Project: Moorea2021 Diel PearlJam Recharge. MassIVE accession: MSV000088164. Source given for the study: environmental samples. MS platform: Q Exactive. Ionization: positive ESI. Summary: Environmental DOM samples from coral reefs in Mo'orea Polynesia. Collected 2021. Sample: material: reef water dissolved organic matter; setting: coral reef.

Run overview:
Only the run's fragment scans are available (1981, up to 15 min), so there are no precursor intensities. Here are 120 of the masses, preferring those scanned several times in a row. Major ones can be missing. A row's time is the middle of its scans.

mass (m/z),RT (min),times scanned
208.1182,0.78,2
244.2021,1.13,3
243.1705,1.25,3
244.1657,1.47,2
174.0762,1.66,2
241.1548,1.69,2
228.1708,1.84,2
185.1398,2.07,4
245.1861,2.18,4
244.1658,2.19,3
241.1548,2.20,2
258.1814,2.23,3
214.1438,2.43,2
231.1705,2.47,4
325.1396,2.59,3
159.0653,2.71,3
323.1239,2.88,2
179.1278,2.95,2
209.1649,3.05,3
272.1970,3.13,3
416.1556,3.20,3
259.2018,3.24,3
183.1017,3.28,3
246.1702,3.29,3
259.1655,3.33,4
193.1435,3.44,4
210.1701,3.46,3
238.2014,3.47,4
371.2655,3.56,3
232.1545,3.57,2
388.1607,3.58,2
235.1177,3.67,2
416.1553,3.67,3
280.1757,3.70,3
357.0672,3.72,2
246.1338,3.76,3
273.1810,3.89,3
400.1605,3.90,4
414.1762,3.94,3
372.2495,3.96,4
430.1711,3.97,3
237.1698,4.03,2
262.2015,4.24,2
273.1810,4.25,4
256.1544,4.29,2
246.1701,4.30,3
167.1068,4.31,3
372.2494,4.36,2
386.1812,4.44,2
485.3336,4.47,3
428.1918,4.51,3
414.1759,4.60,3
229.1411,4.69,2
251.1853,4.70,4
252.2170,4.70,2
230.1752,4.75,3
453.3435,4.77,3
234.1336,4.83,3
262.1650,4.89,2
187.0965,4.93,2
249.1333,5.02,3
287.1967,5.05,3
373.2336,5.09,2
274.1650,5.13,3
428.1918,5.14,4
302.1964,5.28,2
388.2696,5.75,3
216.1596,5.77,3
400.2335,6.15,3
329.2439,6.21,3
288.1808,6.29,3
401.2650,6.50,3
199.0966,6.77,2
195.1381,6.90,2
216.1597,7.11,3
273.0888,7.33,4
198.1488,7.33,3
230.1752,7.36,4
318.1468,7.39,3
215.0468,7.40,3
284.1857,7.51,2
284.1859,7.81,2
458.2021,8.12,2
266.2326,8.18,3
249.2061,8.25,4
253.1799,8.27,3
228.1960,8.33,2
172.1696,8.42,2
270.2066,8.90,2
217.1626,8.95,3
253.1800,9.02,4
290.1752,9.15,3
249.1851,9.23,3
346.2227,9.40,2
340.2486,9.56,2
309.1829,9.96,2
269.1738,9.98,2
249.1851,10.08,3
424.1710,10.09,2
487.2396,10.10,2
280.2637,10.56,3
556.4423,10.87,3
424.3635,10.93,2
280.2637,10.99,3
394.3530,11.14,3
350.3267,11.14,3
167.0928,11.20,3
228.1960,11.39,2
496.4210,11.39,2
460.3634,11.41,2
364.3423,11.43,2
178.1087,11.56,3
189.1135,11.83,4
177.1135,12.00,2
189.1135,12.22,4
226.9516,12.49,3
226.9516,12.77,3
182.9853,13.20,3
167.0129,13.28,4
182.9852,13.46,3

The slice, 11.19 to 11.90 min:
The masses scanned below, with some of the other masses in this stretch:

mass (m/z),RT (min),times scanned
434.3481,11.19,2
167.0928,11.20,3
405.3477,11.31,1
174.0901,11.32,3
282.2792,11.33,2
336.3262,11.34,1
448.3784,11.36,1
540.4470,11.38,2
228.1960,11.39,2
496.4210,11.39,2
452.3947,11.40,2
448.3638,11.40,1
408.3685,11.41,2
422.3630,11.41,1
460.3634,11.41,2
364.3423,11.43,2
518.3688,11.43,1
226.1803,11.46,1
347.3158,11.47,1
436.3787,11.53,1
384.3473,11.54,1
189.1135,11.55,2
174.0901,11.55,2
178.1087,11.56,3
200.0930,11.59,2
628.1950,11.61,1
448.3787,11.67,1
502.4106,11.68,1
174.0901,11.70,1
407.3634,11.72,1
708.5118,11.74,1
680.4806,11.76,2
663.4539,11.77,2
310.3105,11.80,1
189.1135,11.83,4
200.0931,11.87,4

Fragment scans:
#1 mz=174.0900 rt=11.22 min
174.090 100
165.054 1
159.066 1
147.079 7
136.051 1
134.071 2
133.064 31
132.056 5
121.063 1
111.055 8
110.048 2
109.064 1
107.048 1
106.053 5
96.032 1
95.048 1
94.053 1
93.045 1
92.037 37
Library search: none. No confident formula. Neutral losses: HCN to 147.079. Low-mass fragments fit 134.071 C7H8N3+, 132.056 C7H6N3+.

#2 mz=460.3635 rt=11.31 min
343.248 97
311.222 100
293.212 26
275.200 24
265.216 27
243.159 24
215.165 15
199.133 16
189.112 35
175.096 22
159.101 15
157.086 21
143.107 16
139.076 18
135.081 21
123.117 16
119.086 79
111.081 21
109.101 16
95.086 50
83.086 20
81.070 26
Ion C25H50NO6+, likely [M+NH4]+ of C25H46O6; structure open. A better scan would help confirm this.
Fragment ions:
  81.070 C6H9+
  83.086 C6H11+
  95.086 C7H11+
  109.101 C8H13+
  111.081 C7H11O+
  119.086 C9H11+
  123.117 C9H15+
  135.081 C9H11O+
  139.076 C8H11O2+
  143.107 C8H15O2+
  157.086 C8H13O3+
  159.101 C8H15O3+
  175.096 C8H15O4+
  189.112 C9H17O4+
  199.133 C11H19O3+
  215.165 C12H23O3+
  243.159 C13H23O4+
  343.248 C19H35O5+

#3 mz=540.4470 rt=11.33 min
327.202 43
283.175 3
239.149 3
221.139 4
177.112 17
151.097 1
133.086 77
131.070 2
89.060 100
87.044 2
Tentatively CCCCCCCCCCCCCCOCCOCCOCCOCCOCCOCCOCCO or a related isomer (C28H58O8, [M+NH4]+). Class: Organooxygen compounds.
Fragment ions:
  327.202 C14H31O8+

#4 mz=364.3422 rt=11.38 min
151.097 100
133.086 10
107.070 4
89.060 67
Tentatively 2-[2-(2-tetradecoxyethoxy)ethoxy]ethanol, CCCCCCCCCCCCCCOCCOCCOCCO or a related isomer (C20H42O4, [M+NH4]+). Class: Organooxygen compounds.
Fragment ions:
  151.097 C6H15O4+

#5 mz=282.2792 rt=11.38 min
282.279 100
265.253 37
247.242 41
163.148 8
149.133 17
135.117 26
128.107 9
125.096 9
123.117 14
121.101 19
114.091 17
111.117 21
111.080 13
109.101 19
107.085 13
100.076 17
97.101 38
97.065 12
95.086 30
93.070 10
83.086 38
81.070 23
A weak lead: FA 18:1 amide, C18H35NO, [M+H]+.
Fragment ions:
  81.070 C6H9+
  83.086 C6H11+
  93.070 C7H9+
  95.086 C7H11+
  97.065 C6H9O+
  97.101 C7H13+
  100.076 C5H10NO+
  107.085 C8H11+
  109.101 C8H13+
  111.080 C7H11O+
  111.117 C8H15+
  114.091 C6H12NO+
  121.101 C9H13+
  123.117 C9H15+
  125.096 C8H13O+
  128.107 C7H14NO+
  135.117 C10H15+
  149.133 C11H17+
  247.242 C18H31+
  265.253 C18H33O+
  282.279 C18H36NO+ (precursor)

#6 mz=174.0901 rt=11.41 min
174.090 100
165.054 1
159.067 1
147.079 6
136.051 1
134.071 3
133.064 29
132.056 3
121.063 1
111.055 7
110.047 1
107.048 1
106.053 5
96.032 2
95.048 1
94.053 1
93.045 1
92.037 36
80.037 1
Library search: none. No confident formula. Neutral losses: HCN to 147.079. Low-mass fragments fit 134.071 C7H8N3+, 132.056 C7H6N3+.

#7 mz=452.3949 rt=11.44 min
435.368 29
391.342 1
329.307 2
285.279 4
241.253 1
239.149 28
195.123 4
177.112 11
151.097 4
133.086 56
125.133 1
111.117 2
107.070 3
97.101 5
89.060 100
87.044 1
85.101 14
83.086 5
[M+NH4]+ of C24H50O6; probably CCCCCCCCCCCCCCOCCOCCOCCOCCOCCO or a near isomer. Class: Organooxygen compounds.
Fragment ions:
  83.086 C6H11+
  85.101 C6H13+
  97.101 C7H13+
  151.097 C6H15O4+
  239.149 C10H23O6+
  435.368 C24H51O6+

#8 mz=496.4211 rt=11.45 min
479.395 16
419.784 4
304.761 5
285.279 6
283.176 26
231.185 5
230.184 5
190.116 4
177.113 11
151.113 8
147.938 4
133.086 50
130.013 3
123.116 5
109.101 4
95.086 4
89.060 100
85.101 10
Tentatively 3,6,9,12,15,18-Hexaoxadotriacontan-1-ol, CCCCCCCCCCCCCCOCCOCCOCCOCCOCCOCCO or a related isomer (C26H54O7, [M+NH4]+). Class: Organooxygen compounds.
Fragment ions:
  85.101 C6H13+
  95.086 C7H11+
  109.101 C8H13+
  123.116 C9H15+
  151.113 C10H15O+
  283.176 C12H27O7+
  479.395 C26H55O7+

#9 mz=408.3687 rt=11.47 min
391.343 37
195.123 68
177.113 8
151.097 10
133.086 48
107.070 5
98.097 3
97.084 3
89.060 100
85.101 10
Tentatively 2-[2-[2-(2-tetradecoxyethoxy)ethoxy]ethoxy]ethanol, CCCCCCCCCCCCCCOCCOCCOCCOCCO or a related isomer (C22H46O5, [M+NH4]+). Class: Organooxygen compounds.
Fragment ions:
  85.101 C6H13+
  107.070 C4H11O3+
  151.097 C6H15O4+
  195.123 C8H19O5+
  391.343 C22H47O5+

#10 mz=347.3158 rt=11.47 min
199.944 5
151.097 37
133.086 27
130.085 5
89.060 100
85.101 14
Appears at about the same time as scan 4, and the two masses fit one molecule, C20H42O4, as [M+NH4]+ there and [M+H]+ here. [M+H]+ of C20H42O4; probably 2-[2-(2-tetradecoxyethoxy)ethoxy]ethanol, CCCCCCCCCCCCCCOCCOCCOCCO or a near isomer. Class: Organooxygen compounds.
Fragment ions:
  85.101 C6H13+
  151.097 C6H15O4+

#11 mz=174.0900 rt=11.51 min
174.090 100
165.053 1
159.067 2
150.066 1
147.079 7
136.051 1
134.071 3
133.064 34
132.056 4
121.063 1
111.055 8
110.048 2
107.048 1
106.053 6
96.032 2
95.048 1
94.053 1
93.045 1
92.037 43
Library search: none. No confident formula. Neutral losses: HCN to 147.079. Low-mass fragments fit 134.071 C7H8N3+, 132.056 C7H6N3+.

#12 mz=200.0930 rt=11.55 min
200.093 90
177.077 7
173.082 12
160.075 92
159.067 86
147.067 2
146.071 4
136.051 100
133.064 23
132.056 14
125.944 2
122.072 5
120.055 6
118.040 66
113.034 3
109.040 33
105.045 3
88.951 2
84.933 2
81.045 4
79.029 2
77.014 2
Composition C10H10N5+; not identified further.
Fragment ions:
  81.045 C4H5N2+
  118.040 C6H4N3+
  120.055 C6H6N3+
  122.072 C6H8N3+
  132.056 C7H6N3+
  133.064 C7H7N3+•
  159.067 C8H7N4+
  160.075 C8H8N4+•
  173.082 C9H9N4+
  200.093 C10H10N5+ (precursor)

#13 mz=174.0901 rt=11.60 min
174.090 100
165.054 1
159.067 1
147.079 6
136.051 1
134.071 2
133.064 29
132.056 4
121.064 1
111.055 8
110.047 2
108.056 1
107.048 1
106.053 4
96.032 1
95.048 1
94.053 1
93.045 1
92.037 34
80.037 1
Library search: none. No confident formula. Neutral losses: HCN to 147.079. Low-mass fragments fit 134.071 C7H8N3+, 132.056 C7H6N3+.

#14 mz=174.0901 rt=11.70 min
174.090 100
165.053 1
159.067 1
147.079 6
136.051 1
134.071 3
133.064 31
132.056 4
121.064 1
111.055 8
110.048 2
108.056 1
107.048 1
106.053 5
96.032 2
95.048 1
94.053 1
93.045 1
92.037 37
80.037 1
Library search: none. No confident formula. Neutral losses: HCN to 147.079. Low-mass fragments fit 134.071 C7H8N3+, 132.056 C7H6N3+.

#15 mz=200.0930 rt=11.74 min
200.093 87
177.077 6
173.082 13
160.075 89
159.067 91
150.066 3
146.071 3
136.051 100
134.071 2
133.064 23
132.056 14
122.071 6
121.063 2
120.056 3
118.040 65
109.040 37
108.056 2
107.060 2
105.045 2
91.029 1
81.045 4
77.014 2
Composition C10H10N5+; not identified further.
Fragment ions:
  118.040 C6H4N3+
  122.071 C6H8N3+
  132.056 C7H6N3+
  133.064 C7H7N3+•
  159.067 C8H7N4+
  160.075 C8H8N4+•
  173.082 C9H9N4+
  200.093 C10H10N5+ (precursor)

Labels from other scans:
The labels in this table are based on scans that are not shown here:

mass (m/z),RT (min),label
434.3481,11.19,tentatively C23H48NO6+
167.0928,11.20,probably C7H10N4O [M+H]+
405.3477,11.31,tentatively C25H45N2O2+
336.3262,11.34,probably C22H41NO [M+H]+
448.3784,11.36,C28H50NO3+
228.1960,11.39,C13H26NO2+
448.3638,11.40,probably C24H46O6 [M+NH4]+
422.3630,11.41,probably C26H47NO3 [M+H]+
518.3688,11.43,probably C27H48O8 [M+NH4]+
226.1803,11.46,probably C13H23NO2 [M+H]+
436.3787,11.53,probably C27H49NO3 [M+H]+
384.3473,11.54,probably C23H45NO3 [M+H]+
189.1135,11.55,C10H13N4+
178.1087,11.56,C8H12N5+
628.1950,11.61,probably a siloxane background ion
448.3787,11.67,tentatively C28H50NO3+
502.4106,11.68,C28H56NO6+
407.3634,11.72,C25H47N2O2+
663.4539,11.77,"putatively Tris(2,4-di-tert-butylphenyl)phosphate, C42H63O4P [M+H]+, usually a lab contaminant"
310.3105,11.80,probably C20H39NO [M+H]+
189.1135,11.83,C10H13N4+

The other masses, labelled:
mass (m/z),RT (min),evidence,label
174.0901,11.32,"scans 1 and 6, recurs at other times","not assigned (perhaps background, or a peak's tail)"
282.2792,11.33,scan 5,"tentatively FA 18:1 amide, C18H35NO [M+H]+, usually a lab contaminant"
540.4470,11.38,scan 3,"tentatively CCCCCCCCCCCCCCOCCOCCOCCOCCOCCOCCOCCO or an isomer, C28H58O8 [M+NH4]+, usually a lab contaminant"
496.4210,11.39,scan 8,"tentatively 3,6,9,12,15,18-Hexaoxadotriacontan-1-ol or an isomer, C26H54O7 [M+NH4]+, usually a lab contaminant"
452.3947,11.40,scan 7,"likely CCCCCCCCCCCCCCOCCOCCOCCOCCOCCO or an isomer, C24H50O6 [M+NH4]+, usually a lab contaminant"
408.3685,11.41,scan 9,"tentatively 2-[2-[2-(2-tetradecoxyethoxy)ethoxy]ethoxy]ethanol or an isomer, C22H46O5 [M+NH4]+, usually a lab contaminant"
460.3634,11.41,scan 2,probably C25H46O6 [M+NH4]+
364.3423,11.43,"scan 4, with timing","probably [M+NH4]+ of the molecule that gives 347.3158 (likely 2-[2-(2-tetradecoxyethoxy)ethoxy]ethanol or an isomer), usually a lab contaminant"
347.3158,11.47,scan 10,"likely 2-[2-(2-tetradecoxyethoxy)ethoxy]ethanol or an isomer, C20H42O4 [M+H]+, usually a lab contaminant"
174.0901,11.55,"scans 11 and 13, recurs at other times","not assigned (perhaps background, or a peak's tail)"
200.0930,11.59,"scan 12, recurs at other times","C10H10N5+ (perhaps background, or a peak's tail)"
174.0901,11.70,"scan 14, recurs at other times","not assigned (perhaps background, or a peak's tail)"
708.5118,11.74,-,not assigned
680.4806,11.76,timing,"probably [M+NH4]+ of the molecule that gives 663.4539 (putatively Tris(2,4-di-tert-butylphenyl)phosphate), usually a lab contaminant"
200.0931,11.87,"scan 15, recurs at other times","C10H10N5+ (perhaps background, or a peak's tail)"

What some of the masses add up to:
- At 11.47 min, 2 masses probably come from one molecule, likely 2-[2-(2-tetradecoxyethoxy)ethoxy]ethanol or an isomer (C20H42O4), usually a lab contaminant: 347.3158 [M+H]+ and 364.3423 [M+NH4]+.
- At 11.77 min, 2 masses probably come from one molecule, putatively Tris(2,4-di-tert-butylphenyl)phosphate (C42H63O4P), usually a lab contaminant: 663.4539 [M+H]+ and 680.4806 [M+NH4]+.